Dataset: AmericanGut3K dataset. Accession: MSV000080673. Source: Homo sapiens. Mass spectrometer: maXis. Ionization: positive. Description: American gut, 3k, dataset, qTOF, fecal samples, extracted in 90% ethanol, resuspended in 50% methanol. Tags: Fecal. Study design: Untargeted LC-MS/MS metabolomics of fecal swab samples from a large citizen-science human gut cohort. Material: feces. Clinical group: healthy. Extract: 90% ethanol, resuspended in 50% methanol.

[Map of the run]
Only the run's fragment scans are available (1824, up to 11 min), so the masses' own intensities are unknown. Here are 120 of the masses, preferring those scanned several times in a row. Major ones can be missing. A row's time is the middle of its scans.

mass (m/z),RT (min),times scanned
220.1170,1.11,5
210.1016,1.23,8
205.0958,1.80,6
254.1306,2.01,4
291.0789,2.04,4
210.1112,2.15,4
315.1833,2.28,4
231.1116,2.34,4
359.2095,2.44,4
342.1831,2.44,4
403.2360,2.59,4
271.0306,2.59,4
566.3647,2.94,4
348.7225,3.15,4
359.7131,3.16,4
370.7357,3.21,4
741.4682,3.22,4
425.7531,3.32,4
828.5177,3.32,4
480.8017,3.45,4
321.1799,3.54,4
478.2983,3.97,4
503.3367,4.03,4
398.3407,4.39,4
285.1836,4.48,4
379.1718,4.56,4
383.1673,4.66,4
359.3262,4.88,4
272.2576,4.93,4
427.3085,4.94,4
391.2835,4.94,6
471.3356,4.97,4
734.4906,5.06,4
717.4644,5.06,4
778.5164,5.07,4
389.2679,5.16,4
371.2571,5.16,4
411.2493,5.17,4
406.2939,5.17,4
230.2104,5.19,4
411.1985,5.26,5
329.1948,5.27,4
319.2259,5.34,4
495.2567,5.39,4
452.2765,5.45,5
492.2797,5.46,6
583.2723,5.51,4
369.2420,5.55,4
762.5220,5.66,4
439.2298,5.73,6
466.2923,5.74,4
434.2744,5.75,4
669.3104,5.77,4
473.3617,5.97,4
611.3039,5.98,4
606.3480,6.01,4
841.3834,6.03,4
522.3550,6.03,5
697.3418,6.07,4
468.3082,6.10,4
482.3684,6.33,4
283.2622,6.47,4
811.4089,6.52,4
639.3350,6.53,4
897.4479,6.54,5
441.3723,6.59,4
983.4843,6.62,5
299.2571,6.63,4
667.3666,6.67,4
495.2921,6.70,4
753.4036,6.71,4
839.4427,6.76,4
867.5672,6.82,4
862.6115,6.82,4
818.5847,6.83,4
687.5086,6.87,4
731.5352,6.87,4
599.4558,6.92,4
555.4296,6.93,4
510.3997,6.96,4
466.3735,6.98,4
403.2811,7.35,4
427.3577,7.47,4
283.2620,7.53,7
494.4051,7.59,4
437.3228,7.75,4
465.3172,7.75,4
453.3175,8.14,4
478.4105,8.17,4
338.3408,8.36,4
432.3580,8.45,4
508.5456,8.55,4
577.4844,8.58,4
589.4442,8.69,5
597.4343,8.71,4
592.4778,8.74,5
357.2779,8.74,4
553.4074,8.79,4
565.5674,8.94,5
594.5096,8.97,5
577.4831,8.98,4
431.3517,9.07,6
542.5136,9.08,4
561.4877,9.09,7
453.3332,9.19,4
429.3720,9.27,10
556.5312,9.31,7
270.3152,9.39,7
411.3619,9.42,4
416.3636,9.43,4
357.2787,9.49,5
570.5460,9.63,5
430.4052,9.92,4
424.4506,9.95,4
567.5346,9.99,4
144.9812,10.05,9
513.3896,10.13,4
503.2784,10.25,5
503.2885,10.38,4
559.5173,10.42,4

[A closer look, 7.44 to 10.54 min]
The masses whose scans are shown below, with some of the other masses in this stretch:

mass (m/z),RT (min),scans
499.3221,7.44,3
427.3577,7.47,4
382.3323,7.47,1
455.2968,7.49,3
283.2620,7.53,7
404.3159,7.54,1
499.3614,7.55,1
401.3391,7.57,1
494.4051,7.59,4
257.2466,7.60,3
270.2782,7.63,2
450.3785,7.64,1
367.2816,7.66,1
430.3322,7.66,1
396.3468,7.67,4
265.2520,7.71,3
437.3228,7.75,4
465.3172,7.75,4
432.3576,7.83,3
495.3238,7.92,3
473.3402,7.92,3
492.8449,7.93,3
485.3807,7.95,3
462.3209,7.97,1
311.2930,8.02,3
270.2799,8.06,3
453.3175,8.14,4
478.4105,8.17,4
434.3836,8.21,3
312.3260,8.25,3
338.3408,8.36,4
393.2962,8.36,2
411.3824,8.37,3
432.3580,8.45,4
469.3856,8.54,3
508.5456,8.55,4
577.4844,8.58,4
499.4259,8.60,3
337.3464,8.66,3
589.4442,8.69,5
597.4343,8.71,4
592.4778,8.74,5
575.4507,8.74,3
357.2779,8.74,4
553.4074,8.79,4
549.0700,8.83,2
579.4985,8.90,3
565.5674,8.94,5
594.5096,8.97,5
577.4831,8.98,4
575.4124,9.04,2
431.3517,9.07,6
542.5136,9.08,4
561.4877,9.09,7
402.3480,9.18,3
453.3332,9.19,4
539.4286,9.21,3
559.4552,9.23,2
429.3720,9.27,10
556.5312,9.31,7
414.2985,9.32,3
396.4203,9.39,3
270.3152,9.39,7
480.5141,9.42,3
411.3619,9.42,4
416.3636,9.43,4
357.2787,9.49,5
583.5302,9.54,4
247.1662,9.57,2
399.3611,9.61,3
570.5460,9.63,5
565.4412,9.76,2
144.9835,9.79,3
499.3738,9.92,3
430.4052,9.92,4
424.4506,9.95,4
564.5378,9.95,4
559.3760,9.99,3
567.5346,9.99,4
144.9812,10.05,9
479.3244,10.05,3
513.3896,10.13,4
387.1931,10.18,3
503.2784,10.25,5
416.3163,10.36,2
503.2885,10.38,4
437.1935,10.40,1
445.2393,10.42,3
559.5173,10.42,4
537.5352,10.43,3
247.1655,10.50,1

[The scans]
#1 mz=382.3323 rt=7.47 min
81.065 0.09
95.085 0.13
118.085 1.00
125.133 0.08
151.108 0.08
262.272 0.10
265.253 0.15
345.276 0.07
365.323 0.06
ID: Tentatively the lipid FA 18:1 amide of valine (C23H43NO3, [M+H]+). This scan alone may not settle the call. (p = 0.62).
Peak assignments:
  95.085 C7H11+
  118.085 C5H12NO2+

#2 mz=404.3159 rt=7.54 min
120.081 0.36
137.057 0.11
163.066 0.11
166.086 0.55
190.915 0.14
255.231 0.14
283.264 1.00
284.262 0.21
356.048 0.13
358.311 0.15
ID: Appears at about the same time as scan 1, and the two masses fit one molecule, C23H43NO3, as [M+H]+ there and [M+Na]+ here. Going by this scan only: The ion is C25H42NO3+. This scan alone may not settle the call.

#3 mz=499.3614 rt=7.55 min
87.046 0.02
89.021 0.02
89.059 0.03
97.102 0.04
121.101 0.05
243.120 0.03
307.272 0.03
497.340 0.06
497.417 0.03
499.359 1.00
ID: The ion is C26H52NaO7+. This ion alone may not settle the call.

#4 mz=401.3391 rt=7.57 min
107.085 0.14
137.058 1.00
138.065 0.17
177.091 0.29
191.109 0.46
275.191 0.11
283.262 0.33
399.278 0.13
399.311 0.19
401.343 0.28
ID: Ion C27H45O2+, likely [M+H]+ of C27H44O2; structure open. This scan alone may not settle the call. (p = 0.74).
Peak assignments:
  107.085 C8H11+
  137.058 C8H9O2+
  177.091 C11H13O2+
  283.262 C18H35O2+
  401.343 C27H45O2+ (precursor)
Possible structures for C27H44O2 [M+H]+ (probability):
  CC(C)=CCCC(C)CCCC(C)CCCC1(C)CCc2cc(O)cc(C)c2O1: 0.04
  CC(=CCCC1(C)CCc2cc(O)cc(C)c2O1)CCCC(C)CCCC(C)C: 0.03
  CC(=CCCC(C)CCCC1(C)CCc2cc(O)cc(C)c2O1)CCCC(C)C: 0.03
  other: 0.90

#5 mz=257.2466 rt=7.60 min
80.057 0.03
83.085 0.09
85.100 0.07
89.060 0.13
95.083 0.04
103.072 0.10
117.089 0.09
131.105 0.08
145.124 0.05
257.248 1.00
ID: By mass alone: 89.060 C4H9O2+, 85.100 C6H13+, 83.085 C6H11+.

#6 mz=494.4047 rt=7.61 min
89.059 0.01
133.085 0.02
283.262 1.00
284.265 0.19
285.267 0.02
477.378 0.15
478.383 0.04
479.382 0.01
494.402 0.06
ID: The ion is C26H56NO7+. Some main peaks are unassigned, so the spectrum may be mixed.

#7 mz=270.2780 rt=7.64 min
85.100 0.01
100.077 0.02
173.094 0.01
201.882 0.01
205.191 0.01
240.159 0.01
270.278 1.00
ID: Tentative composition C17H36NO+. This scan alone may not settle the call.

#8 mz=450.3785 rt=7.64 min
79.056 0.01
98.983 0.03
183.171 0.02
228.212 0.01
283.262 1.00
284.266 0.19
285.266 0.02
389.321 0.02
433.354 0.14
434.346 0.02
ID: The ion is C24H52NO6+. Some main peaks are unassigned, so the spectrum may be mixed.

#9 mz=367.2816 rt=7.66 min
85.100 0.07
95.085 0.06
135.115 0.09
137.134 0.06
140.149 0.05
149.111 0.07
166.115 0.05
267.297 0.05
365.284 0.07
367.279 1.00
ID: Tentative composition C20H40NaO4+. This scan alone may not settle the call.

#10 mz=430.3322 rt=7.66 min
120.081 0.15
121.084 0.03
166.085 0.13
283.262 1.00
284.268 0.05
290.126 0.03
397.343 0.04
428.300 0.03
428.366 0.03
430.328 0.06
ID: Tentative composition C27H44NO3+. (p = 0.68). Likely class: Carboxylic acids and derivatives.
Peak assignments:
  120.081 C8H10N+
  166.085 C9H12NO2+
  283.262 C18H35O2+
  430.328 C27H44NO3+ (precursor)

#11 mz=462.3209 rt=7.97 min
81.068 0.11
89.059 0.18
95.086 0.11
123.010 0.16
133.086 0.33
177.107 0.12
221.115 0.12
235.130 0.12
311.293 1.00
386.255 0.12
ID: The ion is C27H44NO5+. (p = 0.91).
Peak assignments:
  221.115 C13H17O3+
  235.130 C14H19O3+
  311.293 C20H39O2+
Possible structures for C27H40O5 [M+NH4]+ (probability):
  Nummularogenin, CC1CCC2(OC1)OC1CC3C4CCC5CC(O)C(=O)CC5(C)C4CC(=O)C3(C)C1C2C: 0.05
  CC1CCC2(OC1)OC1CC3C4CCC5CC(O)CCC5(C)C4C(=O)C(=O)C3(C)C1C2C: 0.04
  CC1COC2(OC3CC4C5CCC6CC(O)CCC6(C)C5CC(=O)C4(C)C3C2C)C(=O)C1: 0.04
  other: 0.87

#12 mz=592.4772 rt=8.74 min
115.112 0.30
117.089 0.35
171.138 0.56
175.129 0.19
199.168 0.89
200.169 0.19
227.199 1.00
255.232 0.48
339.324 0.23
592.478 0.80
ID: Tentative composition C32H66NO8+. This ion alone may not settle the call. (p = 0.86).
Peak assignments:
  199.168 C12H23O2+
  227.199 C14H27O2+
  255.232 C16H31O2+
  339.324 C22H43O2+

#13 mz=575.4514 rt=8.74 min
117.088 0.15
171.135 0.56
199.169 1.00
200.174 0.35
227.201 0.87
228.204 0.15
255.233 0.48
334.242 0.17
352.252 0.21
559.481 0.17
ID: The ion is C32H63O8+. This scan alone may not settle the call.

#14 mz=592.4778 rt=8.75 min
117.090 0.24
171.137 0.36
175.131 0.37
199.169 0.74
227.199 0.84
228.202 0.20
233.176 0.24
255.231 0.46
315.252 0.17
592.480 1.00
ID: By mass alone: 171.137 C10H19O2+.

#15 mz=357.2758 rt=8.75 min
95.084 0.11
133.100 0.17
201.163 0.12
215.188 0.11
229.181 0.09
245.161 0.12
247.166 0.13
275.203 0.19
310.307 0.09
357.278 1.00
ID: By mass alone: 133.100 C10H13+.

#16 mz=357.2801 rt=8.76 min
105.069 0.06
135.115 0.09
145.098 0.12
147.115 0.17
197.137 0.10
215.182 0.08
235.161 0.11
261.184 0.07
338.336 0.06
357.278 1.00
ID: Tentative composition C24H37O2+.

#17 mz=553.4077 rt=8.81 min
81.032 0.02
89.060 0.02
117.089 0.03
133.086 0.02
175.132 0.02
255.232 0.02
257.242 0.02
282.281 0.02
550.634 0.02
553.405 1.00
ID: The ion is C30H58NaO7+. This ion alone may not settle the call.

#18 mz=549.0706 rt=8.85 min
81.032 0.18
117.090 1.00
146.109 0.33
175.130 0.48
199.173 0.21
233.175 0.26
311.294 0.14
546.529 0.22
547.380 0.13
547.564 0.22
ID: Unassigned.

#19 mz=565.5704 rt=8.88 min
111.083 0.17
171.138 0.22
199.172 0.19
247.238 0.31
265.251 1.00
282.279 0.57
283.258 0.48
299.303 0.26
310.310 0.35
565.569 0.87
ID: By mass alone: 171.138 C10H19O2+.

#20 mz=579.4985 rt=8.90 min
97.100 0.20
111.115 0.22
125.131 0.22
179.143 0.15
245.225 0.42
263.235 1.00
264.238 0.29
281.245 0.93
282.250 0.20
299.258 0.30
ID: Ion C36H67O5+, likely [M+H]+ of C36H66O5; structure open. (p = 0.90).
Peak assignments:
  97.100 C7H13+
  111.115 C8H15+
  125.131 C9H17+
  245.225 C18H29+
  263.235 C18H31O+
  281.245 C18H33O2+
Possible structures for C36H66O5 [M+H]+ (probability):
  CCCCCCC(O)CC=CCCCCCCCC(=O)OC(CC=CCCCCCCCC(=O)O)CCCCCC: 0.22
  CCCCCC=CCC(CCCCCCCCC(=O)O)OC(CC=CCCCCC)CCCCCCCCC(=O)O: 0.05
  10-[(Z)-10-hydroxyoctadec-12-enoyl]oxyoctadec-12-enoic acid, CCCCCC=CCC(O)CCCCCCCCC(=O)OC(CC=CCCCCC)CCCCCCCCC(=O)O: 0.05
  CCCCCCC(CC=CCCCCCCCC(=O)O)OC(CC=CCCCCCCCC(=O)O)CCCCCC: 0.04
  other: 0.64

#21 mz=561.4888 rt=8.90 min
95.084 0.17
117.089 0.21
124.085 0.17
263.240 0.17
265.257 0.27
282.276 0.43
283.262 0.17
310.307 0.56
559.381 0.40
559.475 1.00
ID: Tentative composition C36H65O4+. This scan alone may not settle the call.

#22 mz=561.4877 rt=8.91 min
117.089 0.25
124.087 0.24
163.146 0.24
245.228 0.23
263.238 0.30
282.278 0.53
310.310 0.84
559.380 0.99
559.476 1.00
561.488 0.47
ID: Tentative composition C36H65O4+.

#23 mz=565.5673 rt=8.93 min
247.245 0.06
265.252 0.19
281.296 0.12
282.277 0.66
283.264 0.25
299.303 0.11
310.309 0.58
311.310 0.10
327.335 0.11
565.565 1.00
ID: Tentative composition C36H73N2O2+. (p = 0.64).
Peak assignments:
  265.252 C18H33O+
  282.277 C18H36NO+
  299.303 C18H39N2O+
  310.309 C20H40NO+
  327.335 C20H43N2O+
  565.565 C36H73N2O2+ (precursor)
Possible structures for C36H72N2O2 [M+H]+ (probability):
  N-[2-(hexadecanoylamino)ethyl]octadecanamide, CCCCCCCCCCCCCCCCCC(=O)NCCNC(=O)CCCCCCCCCCCCCCC: 0.38
  N-[4-(hexadecanoylamino)butyl]hexadecanamide, CCCCCCCCCCCCCCCC(=O)NCCCCNC(=O)CCCCCCCCCCCCCCC: 0.08
  2-[2-(octadecanoylamino)ethyl]hexadecanamide, CCCCCCCCCCCCCCCCCC(=O)NCCC(CCCCCCCCCCCCCC)C(N)=O: 0.03
  other: 0.51

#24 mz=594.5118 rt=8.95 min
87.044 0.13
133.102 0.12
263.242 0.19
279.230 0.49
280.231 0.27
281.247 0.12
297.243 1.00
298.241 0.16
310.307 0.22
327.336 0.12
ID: The ion is C36H68NO5+. This scan alone may not settle the call. (p = 0.93).
Peak assignments:
  87.044 C4H7O2+
  279.230 C18H31O2+
  297.243 C21H31N+•
  310.307 C20H40NO+

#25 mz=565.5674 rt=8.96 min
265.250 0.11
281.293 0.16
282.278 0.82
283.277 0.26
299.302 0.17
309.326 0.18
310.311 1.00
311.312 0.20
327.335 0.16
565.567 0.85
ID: The ion is C36H73N2O2+. This scan alone may not settle the call.

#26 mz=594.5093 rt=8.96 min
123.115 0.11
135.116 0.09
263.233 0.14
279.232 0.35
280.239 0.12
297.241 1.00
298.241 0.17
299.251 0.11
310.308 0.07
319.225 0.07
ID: Ion C36H68NO5+, likely [M+NH4]+ of C36H64O5; structure open. (p = 0.86). Likely class: Glycerolipids.
Peak assignments:
  135.116 C10H15+
  279.232 C18H31O2+
  297.241 C18H33O3+
  310.308 C20H40NO+
  319.225 C20H31O3+

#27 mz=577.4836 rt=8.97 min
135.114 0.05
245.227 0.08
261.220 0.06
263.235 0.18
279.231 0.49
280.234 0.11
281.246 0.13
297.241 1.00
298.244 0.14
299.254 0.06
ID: Elutes with scan 26, and together they fit one molecule, C36H64O5, as [M+NH4]+ there and [M+H]+ here. That would make the ion C36H65O5+.
Peak assignments:
  261.220 C18H29O+
  263.235 C18H31O+
  279.231 C18H31O2+
  281.246 C18H33O2+
  297.241 C18H33O3+
  299.254 C18H35O3+

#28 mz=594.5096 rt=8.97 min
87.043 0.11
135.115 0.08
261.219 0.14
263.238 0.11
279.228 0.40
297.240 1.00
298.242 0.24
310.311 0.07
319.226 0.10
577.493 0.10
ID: Tentative composition C36H68NO5+.
Peak assignments:
  87.043 C4H7O2+
  135.115 C10H15+
  261.219 C18H29O+
  279.228 C18H31O2+
  297.240 C18H33O3+
  319.226 C20H31O3+

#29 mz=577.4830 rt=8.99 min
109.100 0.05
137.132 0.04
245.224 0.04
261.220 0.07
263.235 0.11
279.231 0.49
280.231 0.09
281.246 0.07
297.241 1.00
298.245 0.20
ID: Appears at about the same time as scan 26, and together they fit one molecule, C36H64O5, as [M+NH4]+ there and [M+H]+ here. That would make the ion C36H65O5+.
Peak assignments:
  109.100 C8H13+
  137.132 C10H17+
  245.224 C18H29+
  261.220 C18H29O+
  263.235 C18H31O+
  279.231 C18H31O2+
  281.246 C18H33O2+
  297.241 C18H33O3+

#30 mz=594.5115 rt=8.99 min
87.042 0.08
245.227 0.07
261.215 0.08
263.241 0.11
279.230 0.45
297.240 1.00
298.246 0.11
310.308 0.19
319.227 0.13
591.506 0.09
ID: Tentative composition C36H68NO5+. (p = 0.61).
Peak assignments:
  279.230 C18H31O2+
  297.240 C18H33O3+
  310.308 C20H40NO+

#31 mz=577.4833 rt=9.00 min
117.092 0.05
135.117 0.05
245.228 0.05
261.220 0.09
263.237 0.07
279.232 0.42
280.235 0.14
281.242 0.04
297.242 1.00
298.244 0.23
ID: Appears at about the same time as scan 26, and together they fit one molecule, C36H64O5, as [M+NH4]+ there and [M+H]+ here. That would make the ion C36H65O5+.
Peak assignments:
  135.117 C10H15+
  261.220 C18H29O+
  297.242 C18H33O3+

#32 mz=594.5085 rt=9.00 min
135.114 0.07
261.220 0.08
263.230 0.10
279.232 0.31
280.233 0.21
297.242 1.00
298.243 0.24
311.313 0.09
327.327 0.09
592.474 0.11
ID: Ion C36H68NO5+, likely [M+NH4]+ of C36H64O5; structure open. (p = 0.75).
Peak assignments:
  261.220 C18H29O+
  297.242 C18H33O3+

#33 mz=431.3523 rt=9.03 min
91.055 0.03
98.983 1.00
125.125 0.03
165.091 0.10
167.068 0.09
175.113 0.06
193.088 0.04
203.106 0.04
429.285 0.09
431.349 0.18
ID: The ion is C28H47O3+. This scan alone may not settle the call. Some main peaks are unassigned, so the spectrum may be mixed.

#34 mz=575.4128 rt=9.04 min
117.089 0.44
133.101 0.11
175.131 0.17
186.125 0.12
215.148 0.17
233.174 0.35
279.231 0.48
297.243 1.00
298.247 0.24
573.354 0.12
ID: By mass alone: 133.101 C10H13+.

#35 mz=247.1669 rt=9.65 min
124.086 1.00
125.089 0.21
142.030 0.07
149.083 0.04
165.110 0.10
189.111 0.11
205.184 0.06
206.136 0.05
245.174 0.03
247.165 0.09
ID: The ion is C12H19N6+. (p = 0.92).
Peak assignments:
  124.086 C6H10N3+
  189.111 C10H13N4+
  247.165 C12H19N6+ (precursor)

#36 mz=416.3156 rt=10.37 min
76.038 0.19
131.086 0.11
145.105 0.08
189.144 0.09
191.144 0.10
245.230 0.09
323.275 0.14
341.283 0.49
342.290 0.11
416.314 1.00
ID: The ion is C26H42NO3+. (p = 0.98).
Peak assignments:
  76.038 C2H6NO2+
  341.283 C24H37O+
  342.290 C24H38O+•
  416.314 C26H42NO3+ (precursor)
Possible structures for C26H43NO4 [M+H-H2O]+ (probability):
  Glycolithocholic acid, CC(CCC(=O)NCC(=O)O)C1CCC2C3CCC4CC(O)CCC4(C)C3CCC12C: 0.26
  other: 0.74

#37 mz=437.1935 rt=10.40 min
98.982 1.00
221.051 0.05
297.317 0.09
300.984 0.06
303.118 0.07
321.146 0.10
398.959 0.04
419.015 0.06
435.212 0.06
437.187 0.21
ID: Candidate ion formulas, none certain: C19H34O9P+, score 0.18.

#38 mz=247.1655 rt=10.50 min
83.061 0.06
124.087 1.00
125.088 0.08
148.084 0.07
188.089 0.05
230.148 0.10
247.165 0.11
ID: The ion is C12H19N6+. This scan alone may not settle the call. (p = 0.94).
Peak assignments:
  124.087 C6H10N3+
  247.165 C12H19N6+ (precursor)

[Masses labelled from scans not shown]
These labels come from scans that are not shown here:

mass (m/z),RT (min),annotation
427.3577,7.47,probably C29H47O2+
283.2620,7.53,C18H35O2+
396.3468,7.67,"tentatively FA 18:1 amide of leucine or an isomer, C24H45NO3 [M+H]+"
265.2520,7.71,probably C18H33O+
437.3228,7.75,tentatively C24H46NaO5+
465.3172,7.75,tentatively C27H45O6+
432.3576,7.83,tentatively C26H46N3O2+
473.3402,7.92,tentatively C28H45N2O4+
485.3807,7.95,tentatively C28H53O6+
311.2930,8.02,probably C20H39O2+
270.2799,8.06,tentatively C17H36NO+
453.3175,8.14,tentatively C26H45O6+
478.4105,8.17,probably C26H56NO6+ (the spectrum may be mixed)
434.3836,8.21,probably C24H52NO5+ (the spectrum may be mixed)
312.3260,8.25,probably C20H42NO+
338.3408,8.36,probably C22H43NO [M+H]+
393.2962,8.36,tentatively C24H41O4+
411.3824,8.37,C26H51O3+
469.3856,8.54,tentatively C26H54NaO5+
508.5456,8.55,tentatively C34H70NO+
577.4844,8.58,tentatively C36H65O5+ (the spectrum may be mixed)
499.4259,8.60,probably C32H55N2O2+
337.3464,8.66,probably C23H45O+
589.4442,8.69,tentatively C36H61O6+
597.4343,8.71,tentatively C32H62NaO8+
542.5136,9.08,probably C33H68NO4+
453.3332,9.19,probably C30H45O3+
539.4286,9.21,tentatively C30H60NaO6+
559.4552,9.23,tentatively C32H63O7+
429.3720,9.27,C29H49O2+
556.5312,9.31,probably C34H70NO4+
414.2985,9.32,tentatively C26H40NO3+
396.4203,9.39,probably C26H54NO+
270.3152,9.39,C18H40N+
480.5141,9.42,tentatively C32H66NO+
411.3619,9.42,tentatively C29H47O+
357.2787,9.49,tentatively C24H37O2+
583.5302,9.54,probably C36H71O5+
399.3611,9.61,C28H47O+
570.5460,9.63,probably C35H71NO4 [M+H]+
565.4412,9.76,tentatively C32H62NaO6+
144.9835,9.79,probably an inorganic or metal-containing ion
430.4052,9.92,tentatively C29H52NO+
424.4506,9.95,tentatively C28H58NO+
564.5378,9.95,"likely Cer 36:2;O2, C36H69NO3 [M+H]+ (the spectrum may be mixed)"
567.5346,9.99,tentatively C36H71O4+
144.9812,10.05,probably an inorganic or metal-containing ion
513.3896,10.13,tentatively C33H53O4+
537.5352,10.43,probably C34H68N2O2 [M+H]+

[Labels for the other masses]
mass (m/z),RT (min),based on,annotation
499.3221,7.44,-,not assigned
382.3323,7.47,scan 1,"tentatively FA 18:1 amide of valine, C23H43NO3 [M+H]+"
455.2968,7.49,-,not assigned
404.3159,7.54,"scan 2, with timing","probably C25H42NO3+, though it may just be [M+Na]+ of the molecule that gives 382.3323 (tentatively FA 18:1 amide of valine)"
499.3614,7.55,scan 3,probably C26H52NaO7+
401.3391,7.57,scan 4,probably C27H44O2 [M+H]+
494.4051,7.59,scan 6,probably C26H56NO7+ (the spectrum may be mixed)
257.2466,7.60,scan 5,not assigned
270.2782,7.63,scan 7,tentatively C17H36NO+
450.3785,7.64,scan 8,probably C24H52NO6+ (the spectrum may be mixed)
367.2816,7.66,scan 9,tentatively C20H40NaO4+
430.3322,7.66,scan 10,tentatively C27H44NO3+
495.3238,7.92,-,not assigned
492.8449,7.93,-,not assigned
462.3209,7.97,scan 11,C27H44NO5+
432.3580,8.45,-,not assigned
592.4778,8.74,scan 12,tentatively C32H66NO8+
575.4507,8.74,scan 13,probably C32H63O8+
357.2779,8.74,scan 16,tentatively C24H37O2+
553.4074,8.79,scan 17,probably C30H58NaO7+
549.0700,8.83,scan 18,not assigned
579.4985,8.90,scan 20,probably C36H66O5 [M+H]+
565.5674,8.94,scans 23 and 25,tentatively C36H73N2O2+
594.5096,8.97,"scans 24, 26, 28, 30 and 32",probably C36H64O5 [M+NH4]+
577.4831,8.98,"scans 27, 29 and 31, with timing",probably [M+H]+ of the molecule that gives 594.5096 (C36H64O5)
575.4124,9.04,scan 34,not assigned
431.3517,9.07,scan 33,probably C28H47O3+ (the spectrum may be mixed)
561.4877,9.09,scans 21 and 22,tentatively C36H65O4+
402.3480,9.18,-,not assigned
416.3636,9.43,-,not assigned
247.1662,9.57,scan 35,C12H19N6+
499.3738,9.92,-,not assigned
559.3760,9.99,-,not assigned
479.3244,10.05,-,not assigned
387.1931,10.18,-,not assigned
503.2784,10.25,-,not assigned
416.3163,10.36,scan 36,C26H42NO3+
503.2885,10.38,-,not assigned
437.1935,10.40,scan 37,not assigned
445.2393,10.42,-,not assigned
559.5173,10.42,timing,probably [M+Na]+ of the molecule that gives 537.5352 (C34H68N2O2)
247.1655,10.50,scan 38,probably C12H19N6+

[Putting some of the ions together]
- At 8.97 min, 2 masses probably come from one molecule, C36H64O5: 594.5096 [M+NH4]+ and 577.4831 [M+H]+.
- At 10.43 min, 2 masses probably come from one molecule, C34H68N2O2: 537.5352 [M+H]+ and 559.5173 [M+Na]+.